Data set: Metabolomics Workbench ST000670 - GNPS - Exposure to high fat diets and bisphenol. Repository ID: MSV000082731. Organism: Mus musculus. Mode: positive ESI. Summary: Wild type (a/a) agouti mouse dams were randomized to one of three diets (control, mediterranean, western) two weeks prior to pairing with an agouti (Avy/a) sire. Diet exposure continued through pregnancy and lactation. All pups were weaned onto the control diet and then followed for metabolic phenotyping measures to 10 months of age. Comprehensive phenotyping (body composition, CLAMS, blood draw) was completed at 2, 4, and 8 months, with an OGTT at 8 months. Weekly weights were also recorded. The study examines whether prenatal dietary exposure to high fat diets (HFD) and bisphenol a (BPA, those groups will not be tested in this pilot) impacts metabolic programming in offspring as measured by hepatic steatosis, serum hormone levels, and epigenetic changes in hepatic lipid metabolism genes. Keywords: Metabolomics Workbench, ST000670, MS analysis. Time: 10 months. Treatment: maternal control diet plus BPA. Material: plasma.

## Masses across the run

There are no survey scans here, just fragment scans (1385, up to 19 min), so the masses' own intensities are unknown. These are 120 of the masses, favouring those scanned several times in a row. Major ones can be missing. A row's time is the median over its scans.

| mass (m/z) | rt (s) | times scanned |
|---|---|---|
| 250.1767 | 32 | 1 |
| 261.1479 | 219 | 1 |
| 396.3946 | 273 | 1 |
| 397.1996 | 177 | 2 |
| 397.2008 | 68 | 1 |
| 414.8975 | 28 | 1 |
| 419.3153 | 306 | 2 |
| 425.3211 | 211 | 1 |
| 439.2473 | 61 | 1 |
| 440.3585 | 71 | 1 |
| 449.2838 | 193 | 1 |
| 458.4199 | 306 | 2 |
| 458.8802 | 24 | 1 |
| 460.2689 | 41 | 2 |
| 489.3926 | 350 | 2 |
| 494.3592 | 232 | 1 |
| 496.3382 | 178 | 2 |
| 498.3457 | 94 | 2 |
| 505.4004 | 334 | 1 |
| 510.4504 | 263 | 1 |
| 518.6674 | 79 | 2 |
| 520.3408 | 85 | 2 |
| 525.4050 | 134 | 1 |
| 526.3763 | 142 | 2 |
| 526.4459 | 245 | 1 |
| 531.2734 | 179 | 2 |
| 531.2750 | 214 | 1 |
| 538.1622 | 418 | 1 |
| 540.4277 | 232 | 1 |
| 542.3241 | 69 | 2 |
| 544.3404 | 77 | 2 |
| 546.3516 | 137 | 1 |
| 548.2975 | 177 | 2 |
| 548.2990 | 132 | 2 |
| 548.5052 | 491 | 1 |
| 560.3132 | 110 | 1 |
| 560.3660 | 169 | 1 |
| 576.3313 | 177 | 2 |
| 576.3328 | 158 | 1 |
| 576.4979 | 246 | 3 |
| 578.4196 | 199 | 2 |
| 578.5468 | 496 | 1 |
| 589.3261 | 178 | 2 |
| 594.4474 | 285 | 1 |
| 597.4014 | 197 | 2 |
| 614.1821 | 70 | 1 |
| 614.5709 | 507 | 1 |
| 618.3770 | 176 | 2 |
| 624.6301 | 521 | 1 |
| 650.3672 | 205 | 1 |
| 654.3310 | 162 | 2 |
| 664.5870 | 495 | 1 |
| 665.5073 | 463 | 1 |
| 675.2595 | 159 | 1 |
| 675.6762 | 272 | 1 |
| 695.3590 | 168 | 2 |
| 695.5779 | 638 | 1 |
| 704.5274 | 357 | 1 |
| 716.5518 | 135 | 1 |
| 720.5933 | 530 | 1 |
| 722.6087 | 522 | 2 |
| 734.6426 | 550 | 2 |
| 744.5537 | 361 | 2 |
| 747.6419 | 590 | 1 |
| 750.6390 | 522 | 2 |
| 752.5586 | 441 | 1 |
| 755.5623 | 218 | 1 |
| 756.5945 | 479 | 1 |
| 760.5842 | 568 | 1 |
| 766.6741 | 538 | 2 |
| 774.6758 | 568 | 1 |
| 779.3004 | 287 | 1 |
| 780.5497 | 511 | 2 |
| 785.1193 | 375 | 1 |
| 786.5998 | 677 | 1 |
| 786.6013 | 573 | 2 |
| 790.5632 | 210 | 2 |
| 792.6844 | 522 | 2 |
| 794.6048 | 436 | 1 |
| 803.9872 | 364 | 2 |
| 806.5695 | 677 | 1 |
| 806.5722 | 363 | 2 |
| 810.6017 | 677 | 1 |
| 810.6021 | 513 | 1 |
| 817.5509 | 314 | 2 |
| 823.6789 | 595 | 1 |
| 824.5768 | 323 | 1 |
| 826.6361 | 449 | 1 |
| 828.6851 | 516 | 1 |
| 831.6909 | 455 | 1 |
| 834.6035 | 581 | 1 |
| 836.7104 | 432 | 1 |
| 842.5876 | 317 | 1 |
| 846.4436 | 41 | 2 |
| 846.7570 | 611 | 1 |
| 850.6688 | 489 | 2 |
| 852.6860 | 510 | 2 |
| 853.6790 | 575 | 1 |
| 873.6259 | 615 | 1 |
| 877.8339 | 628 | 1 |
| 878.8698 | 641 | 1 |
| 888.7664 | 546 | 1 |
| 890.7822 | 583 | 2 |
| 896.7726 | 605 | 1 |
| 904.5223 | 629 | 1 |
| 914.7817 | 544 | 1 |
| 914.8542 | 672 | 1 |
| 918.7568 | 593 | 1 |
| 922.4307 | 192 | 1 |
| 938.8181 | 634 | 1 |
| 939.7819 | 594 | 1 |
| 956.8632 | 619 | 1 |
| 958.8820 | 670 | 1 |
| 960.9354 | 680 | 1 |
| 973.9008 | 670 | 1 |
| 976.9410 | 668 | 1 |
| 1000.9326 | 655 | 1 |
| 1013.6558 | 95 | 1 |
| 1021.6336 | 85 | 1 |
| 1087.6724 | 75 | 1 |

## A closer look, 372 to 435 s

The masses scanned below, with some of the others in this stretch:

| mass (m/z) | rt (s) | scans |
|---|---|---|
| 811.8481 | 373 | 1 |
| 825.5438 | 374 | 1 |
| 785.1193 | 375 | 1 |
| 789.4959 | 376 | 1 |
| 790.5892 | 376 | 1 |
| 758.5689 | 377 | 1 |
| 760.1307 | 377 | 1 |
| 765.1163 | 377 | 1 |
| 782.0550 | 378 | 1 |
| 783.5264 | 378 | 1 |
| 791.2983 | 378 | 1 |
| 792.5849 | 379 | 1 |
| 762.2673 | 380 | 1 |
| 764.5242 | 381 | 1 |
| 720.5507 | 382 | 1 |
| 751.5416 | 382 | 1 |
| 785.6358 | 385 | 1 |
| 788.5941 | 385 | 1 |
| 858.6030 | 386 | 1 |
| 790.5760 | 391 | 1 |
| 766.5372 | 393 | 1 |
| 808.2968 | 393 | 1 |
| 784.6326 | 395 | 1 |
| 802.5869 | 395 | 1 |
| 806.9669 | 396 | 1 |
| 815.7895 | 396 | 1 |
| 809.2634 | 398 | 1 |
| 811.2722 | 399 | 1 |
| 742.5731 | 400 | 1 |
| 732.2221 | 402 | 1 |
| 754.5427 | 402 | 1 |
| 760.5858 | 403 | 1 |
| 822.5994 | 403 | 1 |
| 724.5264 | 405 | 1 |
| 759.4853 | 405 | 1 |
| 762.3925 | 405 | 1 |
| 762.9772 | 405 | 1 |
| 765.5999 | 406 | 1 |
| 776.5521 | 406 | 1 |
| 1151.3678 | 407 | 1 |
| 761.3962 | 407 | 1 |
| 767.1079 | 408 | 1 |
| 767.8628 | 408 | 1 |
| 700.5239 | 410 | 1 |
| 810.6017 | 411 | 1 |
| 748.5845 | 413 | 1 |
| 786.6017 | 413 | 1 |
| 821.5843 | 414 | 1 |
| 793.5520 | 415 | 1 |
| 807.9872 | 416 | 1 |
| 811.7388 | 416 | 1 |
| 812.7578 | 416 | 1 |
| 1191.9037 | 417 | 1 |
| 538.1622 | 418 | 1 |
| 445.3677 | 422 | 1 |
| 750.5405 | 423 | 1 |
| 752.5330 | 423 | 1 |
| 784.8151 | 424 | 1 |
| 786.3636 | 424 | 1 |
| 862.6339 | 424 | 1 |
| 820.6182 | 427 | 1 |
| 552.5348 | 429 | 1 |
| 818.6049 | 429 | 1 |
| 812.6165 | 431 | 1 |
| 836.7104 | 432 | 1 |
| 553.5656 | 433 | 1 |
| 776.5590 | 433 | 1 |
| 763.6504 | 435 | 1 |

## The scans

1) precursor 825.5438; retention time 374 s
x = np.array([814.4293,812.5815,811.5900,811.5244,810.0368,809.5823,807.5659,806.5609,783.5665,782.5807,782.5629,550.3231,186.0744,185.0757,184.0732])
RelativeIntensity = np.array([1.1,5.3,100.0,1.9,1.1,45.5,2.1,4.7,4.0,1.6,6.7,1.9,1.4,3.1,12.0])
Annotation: Tentative composition C47H79NaO8P+. Another ion of the same compound would help confirm this. Some main peaks are unassigned, so the spectrum may be mixed.

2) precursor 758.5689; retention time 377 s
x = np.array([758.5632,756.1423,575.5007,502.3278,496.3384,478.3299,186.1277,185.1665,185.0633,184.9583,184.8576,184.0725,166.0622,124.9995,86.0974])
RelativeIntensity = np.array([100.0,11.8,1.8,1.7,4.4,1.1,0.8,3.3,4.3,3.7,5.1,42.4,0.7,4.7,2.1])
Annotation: phosphatidylcholine; PC 34:2; C42H80NO8P; [M+H]+. Sum composition; the individual chains are not resolved.
Peak formulas, by exact mass:
- m/z 86.0974 C5H12N+
- m/z 124.9995 C2H6O4P+
- m/z 184.0725 C5H15NO4P+
- m/z 496.3384 C24H51NO7P+
- m/z 502.3278 C26H49NO6P+
- m/z 575.5007 C37H67O4+
- m/z 758.5632 precursor

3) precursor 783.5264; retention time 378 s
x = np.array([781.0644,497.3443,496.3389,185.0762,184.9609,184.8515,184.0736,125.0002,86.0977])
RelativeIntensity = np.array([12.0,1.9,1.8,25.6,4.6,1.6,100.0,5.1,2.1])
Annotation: Probably PC 34:6;O, C42H72NO9P, as [M+NH4]+.
Peak formulas, by exact mass:
- m/z 125.0002 C2H6O4P+
- m/z 184.0736 C5H15NO4P+

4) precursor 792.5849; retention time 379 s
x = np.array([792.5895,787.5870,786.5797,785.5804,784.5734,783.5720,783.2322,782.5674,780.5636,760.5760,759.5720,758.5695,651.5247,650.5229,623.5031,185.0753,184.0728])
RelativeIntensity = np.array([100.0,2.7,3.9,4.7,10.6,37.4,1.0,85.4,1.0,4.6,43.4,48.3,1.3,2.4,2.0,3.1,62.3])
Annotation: Composition C46H83NO7P+; not identified further.

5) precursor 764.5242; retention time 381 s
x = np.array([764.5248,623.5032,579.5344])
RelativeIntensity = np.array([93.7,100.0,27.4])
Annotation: Composition C43H75NO8P+; not identified further.
Peak formulas, by exact mass:
- m/z 579.5344 C37H71O4+
- m/z 623.5032 C41H67O4+
- m/z 764.5248 precursor

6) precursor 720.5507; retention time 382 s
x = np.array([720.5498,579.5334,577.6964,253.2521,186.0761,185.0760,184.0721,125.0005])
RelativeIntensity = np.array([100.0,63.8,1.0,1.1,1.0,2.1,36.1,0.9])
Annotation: Composition C39H79NO8P+; not identified further. Likely class: Glycerophospholipids.
Peak formulas, by exact mass:
- m/z 184.0721 C5H15NO4P+
- m/z 579.5334 C37H71O4+
- m/z 720.5498 precursor

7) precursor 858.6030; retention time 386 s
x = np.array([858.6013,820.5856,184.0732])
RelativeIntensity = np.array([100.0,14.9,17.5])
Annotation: Ion C50H85NO8P+, likely [M+H]+ of C50H84NO8P; structure open.
Peak formulas, by exact mass:
- m/z 184.0732 C5H15NO4P+
- m/z 820.5856 C47H83NO8P+
- m/z 858.6013 precursor

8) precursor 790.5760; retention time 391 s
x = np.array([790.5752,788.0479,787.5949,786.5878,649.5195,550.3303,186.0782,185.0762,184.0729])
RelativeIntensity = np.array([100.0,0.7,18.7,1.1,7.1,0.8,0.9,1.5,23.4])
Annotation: [M+H]+ of PC O-38:7, C46H80NO7P (rule-based lipid annotation).
Peak formulas, by exact mass:
- m/z 184.0729 C5H15NO4P+
- m/z 790.5752 precursor

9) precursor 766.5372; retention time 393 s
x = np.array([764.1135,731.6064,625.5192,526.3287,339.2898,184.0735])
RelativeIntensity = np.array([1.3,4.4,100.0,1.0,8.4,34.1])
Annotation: Composition C43H77NO8P+; not identified further. Likely class: Glycerophospholipids.
Peak formulas, by exact mass:
- m/z 184.0735 C5H15NO4P+
- m/z 339.2898 C21H39O3+
- m/z 625.5192 C41H69O4+

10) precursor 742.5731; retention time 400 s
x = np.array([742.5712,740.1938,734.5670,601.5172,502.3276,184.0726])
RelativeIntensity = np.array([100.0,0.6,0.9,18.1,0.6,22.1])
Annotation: [M+H]+ of PC O-34:3, C42H80NO7P (rule-based lipid annotation).
Peak formulas, by exact mass:
- m/z 184.0726 C5H15NO4P+
- m/z 601.5172 C39H69O4+
- m/z 742.5712 precursor

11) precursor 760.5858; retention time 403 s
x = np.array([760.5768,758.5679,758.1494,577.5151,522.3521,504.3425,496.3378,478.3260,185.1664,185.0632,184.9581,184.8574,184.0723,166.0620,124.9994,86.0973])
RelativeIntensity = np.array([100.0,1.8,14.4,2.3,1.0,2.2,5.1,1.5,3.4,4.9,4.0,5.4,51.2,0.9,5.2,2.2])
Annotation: [M+H]+ of PC 34:1, C42H82NO8P (rule-based lipid annotation).
Peak formulas, by exact mass:
- m/z 86.0973 C5H12N+
- m/z 124.9994 C2H6O4P+
- m/z 184.0723 C5H15NO4P+
- m/z 496.3378 C24H51NO7P+
- m/z 504.3425 C26H51NO6P+
- m/z 577.5151 C37H69O4+
- m/z 760.5768 precursor

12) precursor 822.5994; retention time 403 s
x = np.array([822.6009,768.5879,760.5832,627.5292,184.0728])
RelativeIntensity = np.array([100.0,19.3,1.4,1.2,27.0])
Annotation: Ion C47H85NO8P+, likely [M+H]+ of C47H84NO8P; structure open. Likely class: Glycerophospholipids.
Peak formulas, by exact mass:
- m/z 184.0728 C5H15NO4P+
- m/z 768.5879 C44H83NO7P+
- m/z 822.6009 precursor

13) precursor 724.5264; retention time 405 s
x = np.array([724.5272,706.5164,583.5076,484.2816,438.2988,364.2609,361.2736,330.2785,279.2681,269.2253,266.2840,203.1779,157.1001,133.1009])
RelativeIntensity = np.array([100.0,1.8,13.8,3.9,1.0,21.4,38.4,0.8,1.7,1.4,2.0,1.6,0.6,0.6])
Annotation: Composition C41H75NO7P+; not identified further.
Peak formulas, by exact mass:
- m/z 203.1779 C15H23+
- m/z 266.2840 C18H36N+
- m/z 279.2681 C19H35O+
- m/z 361.2736 C23H37O3+
- m/z 484.2816 C25H43NO6P+
- m/z 583.5076 C39H67O3+
- m/z 706.5164 C41H73NO6P+
- m/z 724.5272 precursor

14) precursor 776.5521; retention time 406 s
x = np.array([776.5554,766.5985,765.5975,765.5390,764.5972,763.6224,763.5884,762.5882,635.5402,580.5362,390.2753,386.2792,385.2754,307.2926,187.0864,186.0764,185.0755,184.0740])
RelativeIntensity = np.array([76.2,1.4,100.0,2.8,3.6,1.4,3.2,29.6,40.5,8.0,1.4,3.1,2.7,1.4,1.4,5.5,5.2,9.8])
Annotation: Tentative composition C45H77NO7P+. What was isolated is the M+2 isotope of that ion.

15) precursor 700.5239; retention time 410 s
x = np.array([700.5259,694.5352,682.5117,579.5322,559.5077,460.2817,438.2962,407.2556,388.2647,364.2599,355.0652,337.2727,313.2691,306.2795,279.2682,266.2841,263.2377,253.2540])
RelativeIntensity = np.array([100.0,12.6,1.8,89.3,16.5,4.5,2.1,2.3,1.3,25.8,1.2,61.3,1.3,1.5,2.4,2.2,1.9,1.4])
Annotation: Ion C39H75NO7P+, likely [M+H]+ of C39H74NO7P; structure open.
Peak formulas, by exact mass:
- m/z 337.2727 C21H37O3+
- m/z 364.2599 C18H39NO4P+
- m/z 460.2817 C23H43NO6P+
- m/z 559.5077 C37H67O3+
- m/z 579.5322 C37H71O4+
- m/z 700.5259 precursor

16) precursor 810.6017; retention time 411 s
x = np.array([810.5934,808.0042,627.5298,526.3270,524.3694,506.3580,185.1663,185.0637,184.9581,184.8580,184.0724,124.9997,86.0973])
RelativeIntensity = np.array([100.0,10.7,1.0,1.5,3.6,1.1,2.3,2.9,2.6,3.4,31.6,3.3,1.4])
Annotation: [M+H]+ of PC 38:4, C46H84NO8P (rule-based lipid annotation). Only the total of carbons and double bonds is known.
Peak formulas, by exact mass:
- m/z 86.0973 C5H12N+
- m/z 124.9997 C2H6O4P+
- m/z 184.0724 C5H15NO4P+
- m/z 524.3694 C26H55NO7P+
- m/z 526.3270 C28H49NO6P+
- m/z 810.5934 precursor

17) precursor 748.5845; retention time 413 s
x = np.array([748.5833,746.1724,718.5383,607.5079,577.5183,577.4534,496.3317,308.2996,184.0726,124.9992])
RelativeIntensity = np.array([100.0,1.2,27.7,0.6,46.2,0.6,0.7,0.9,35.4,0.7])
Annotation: phosphatidylcholine; PC 33:0; C41H82NO8P; [M+H]+.
Peak formulas, by exact mass:
- m/z 184.0726 C5H15NO4P+
- m/z 577.5183 C37H69O4+
- m/z 718.5383 C39H77NO8P+
- m/z 748.5833 precursor

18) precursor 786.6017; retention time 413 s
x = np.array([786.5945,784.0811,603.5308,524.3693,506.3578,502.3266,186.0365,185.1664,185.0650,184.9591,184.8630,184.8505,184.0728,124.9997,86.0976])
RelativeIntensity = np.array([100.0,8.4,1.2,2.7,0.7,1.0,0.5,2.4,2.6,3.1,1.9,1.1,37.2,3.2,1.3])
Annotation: Level 3: PC 36:2 | C44H84NO8P | [M+H]+. Only the total of carbons and double bonds is known.
Peak formulas, by exact mass:
- m/z 124.9997 C2H6O4P+
- m/z 184.0728 C5H15NO4P+
- m/z 524.3693 C26H55NO7P+
- m/z 786.5945 precursor

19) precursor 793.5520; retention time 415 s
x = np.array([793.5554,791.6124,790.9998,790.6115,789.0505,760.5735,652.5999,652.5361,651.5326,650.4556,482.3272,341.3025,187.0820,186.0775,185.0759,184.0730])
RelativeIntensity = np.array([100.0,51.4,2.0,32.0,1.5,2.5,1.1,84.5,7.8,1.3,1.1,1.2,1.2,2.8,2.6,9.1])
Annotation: Composition C45H79NO8P+; not identified further. Likely class: Glycerophospholipids. What was isolated is the M+1 isotope of that ion.

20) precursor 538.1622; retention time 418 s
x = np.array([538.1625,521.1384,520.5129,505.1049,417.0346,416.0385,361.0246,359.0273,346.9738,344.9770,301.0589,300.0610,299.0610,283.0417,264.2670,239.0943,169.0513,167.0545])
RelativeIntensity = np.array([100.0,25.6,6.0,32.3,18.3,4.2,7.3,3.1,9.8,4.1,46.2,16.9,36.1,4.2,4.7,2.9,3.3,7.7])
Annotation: Reads as siloxane background ion. A better scan would help confirm this.

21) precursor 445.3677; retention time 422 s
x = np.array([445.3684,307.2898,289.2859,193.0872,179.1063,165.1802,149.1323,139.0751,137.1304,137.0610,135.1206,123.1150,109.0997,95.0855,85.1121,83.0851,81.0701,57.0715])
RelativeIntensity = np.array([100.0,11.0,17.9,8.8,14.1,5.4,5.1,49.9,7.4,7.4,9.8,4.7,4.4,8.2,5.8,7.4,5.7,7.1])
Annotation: Composition C29H49O3+; not identified further. A better scan would help confirm this.
Peak formulas, by exact mass:
- m/z 81.0701 C6H9+
- m/z 83.0851 C6H11+
- m/z 95.0855 C7H11+
- m/z 139.0751 C8H11O2+
- m/z 149.1323 C11H17+
- m/z 179.1063 C11H15O2+
- m/z 193.0872 C11H13O3+
- m/z 445.3684 precursor
Possible structures for C29H48O3 [M+H]+ (probability):
- CC(=CCC1=C(C)C(=O)C2(C)OC2(C)C1=O)CCCC(C)CCCC(C)CCCC(C)C: 7%
- Cc1c(C)c2c(c(C=O)c1O)CCC(C)(CCCC(C)CCCC(C)CCCC(C)C)O2: 3%
- not listed: 90%

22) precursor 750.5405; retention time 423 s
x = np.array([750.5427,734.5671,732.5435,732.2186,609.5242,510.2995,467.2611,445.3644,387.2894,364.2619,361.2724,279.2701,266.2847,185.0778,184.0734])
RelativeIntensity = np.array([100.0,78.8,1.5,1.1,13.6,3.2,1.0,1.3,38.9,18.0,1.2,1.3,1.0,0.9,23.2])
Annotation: Tentative composition C43H77NO7P+. A better scan would help confirm this.
Peak formulas, by exact mass:
- m/z 184.0734 C5H15NO4P+
- m/z 387.2894 C25H39O3+
- m/z 510.2995 C27H45NO6P+
- m/z 609.5242 C41H69O3+
- m/z 750.5427 precursor

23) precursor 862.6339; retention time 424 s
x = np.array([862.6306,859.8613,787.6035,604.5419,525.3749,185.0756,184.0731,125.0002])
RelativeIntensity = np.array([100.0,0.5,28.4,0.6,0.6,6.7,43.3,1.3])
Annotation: Lipid: PC 42:6 (C50H88NO8P, [M+H]+). Only the total of carbons and double bonds is known.
Peak formulas, by exact mass:
- m/z 184.0731 C5H15NO4P+
- m/z 787.6035 C48H84O6P+
- m/z 862.6306 precursor

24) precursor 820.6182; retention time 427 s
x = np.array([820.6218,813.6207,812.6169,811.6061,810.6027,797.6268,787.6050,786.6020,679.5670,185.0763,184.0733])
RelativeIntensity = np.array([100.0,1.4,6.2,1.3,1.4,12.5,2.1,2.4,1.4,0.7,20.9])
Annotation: ether phosphatidylcholine; PC O-40:6; C48H86NO7P; [M+H]+. Sum composition; the individual chains are not resolved.
Peak formulas, by exact mass:
- m/z 184.0733 C5H15NO4P+
- m/z 820.6218 precursor

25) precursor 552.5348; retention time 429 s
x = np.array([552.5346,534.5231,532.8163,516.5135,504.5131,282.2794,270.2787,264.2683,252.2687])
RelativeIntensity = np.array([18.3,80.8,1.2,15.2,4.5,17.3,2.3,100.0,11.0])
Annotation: The fragments point to ceramide: Cer 18:1;O2/17:0, C35H69NO3, [M+H]+. Double-bond positions are not determined.
Peak formulas, by exact mass:
- m/z 252.2687 C17H34N+
- m/z 264.2683 C18H34N+
- m/z 282.2794 C18H36NO+
- m/z 504.5131 C34H66NO+
- m/z 516.5135 C35H66NO+
- m/z 534.5231 C35H68NO2+
- m/z 552.5346 precursor

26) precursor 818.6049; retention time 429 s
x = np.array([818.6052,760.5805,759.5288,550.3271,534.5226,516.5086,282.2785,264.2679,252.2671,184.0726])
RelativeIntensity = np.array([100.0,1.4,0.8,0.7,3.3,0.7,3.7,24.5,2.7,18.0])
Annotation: Ion C48H85NO7P+, likely [M+H]+ of C48H84NO7P; structure open. A better scan would help confirm this.
Peak formulas, by exact mass:
- m/z 184.0726 C5H15NO4P+
- m/z 252.2671 C17H34N+
- m/z 264.2679 C18H34N+
- m/z 282.2785 C18H36NO+
- m/z 534.5226 C35H68NO2+
- m/z 818.6052 precursor

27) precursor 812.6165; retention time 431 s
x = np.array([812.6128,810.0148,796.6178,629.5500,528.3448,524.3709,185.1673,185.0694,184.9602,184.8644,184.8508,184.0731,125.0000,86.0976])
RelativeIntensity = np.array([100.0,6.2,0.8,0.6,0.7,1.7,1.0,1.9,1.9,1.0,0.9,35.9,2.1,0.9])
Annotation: PC 38:3, C46H86NO8P, [M+H]+; phosphatidylcholine by its class-specific fragments. Only the total of carbons and double bonds is known.
Peak formulas, by exact mass:
- m/z 125.0000 C2H6O4P+
- m/z 184.0731 C5H15NO4P+
- m/z 524.3709 C26H55NO7P+
- m/z 812.6128 precursor

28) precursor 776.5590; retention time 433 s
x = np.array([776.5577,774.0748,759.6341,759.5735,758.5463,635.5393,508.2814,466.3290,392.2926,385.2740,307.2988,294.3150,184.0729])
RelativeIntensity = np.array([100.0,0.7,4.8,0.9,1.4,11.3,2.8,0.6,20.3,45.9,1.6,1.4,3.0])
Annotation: Composition C45H79NO7P+; not identified further.
Peak formulas, by exact mass:
- m/z 184.0729 C5H15NO4P+
- m/z 508.2814 C27H43NO6P+
- m/z 635.5393 C43H71O3+
- m/z 776.5577 precursor

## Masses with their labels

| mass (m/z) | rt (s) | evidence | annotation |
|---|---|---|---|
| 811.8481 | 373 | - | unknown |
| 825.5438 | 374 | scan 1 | tentatively C47H79NaO8P+ (the spectrum may be mixed) |
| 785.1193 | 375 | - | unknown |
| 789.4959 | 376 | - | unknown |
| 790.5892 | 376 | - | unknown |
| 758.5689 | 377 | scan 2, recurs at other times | PC 34:2, C42H80NO8P [M+H]+ (perhaps background, or a peak's tail) |
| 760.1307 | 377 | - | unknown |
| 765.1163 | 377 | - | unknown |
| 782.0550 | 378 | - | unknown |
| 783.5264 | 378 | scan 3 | likely PC 34:6;O, C42H72NO9P [M+NH4]+ |
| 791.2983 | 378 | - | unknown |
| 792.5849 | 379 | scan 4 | probably C46H83NO7P+ |
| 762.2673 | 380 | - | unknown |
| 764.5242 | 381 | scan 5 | C43H75NO8P+ |
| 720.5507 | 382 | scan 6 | C39H79NO8P+ |
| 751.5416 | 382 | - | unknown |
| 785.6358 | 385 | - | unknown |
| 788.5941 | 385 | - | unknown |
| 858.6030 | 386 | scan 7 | probably C50H84NO8P [M+H]+ |
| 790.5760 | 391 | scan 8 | PC O-38:7, C46H80NO7P [M+H]+ |
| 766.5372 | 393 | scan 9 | C43H77NO8P+ |
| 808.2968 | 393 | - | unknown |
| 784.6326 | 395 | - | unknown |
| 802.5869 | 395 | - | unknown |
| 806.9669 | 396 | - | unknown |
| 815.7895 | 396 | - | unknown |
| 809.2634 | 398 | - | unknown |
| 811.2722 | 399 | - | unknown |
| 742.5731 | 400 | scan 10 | PC O-34:3, C42H80NO7P [M+H]+ |
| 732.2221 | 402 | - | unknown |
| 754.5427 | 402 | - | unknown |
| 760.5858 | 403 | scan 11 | PC 34:1, C42H82NO8P [M+H]+ |
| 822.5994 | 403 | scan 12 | probably C47H84NO8P [M+H]+ |
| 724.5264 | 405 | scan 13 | C41H75NO7P+ |
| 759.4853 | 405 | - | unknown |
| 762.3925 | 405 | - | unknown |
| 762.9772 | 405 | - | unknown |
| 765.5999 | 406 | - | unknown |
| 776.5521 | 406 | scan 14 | perhaps an isotope peak of C45H77NO7P+ |
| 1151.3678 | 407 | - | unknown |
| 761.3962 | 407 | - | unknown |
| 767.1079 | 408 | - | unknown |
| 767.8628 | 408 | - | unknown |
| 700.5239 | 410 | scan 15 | probably C39H74NO7P [M+H]+ |
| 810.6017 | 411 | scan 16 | PC 38:4, C46H84NO8P [M+H]+ |
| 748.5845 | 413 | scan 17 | PC 33:0, C41H82NO8P [M+H]+ |
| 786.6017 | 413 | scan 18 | PC 36:2, C44H84NO8P [M+H]+ |
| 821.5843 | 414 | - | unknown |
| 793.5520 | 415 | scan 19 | perhaps an isotope peak of C45H79NO8P+ |
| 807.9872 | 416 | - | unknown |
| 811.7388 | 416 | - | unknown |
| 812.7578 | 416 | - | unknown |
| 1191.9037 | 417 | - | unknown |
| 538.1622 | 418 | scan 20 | probably a siloxane background ion |
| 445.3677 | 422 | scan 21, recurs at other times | probably C29H49O3+ (perhaps background, or a peak's tail) |
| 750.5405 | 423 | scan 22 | tentatively C43H77NO7P+ |
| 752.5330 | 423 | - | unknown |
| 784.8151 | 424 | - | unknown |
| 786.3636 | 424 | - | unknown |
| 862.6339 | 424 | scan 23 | PC 42:6, C50H88NO8P [M+H]+ |
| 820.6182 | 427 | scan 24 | PC O-40:6, C48H86NO7P [M+H]+ |
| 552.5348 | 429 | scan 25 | Cer 18:1;O2/17:0, C35H69NO3 [M+H]+ |
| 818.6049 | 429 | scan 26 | probably C48H84NO7P [M+H]+ |
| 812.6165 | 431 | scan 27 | PC 38:3, C46H86NO8P [M+H]+ |
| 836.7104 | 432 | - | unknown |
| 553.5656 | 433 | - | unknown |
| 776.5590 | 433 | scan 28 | C45H79NO7P+ |
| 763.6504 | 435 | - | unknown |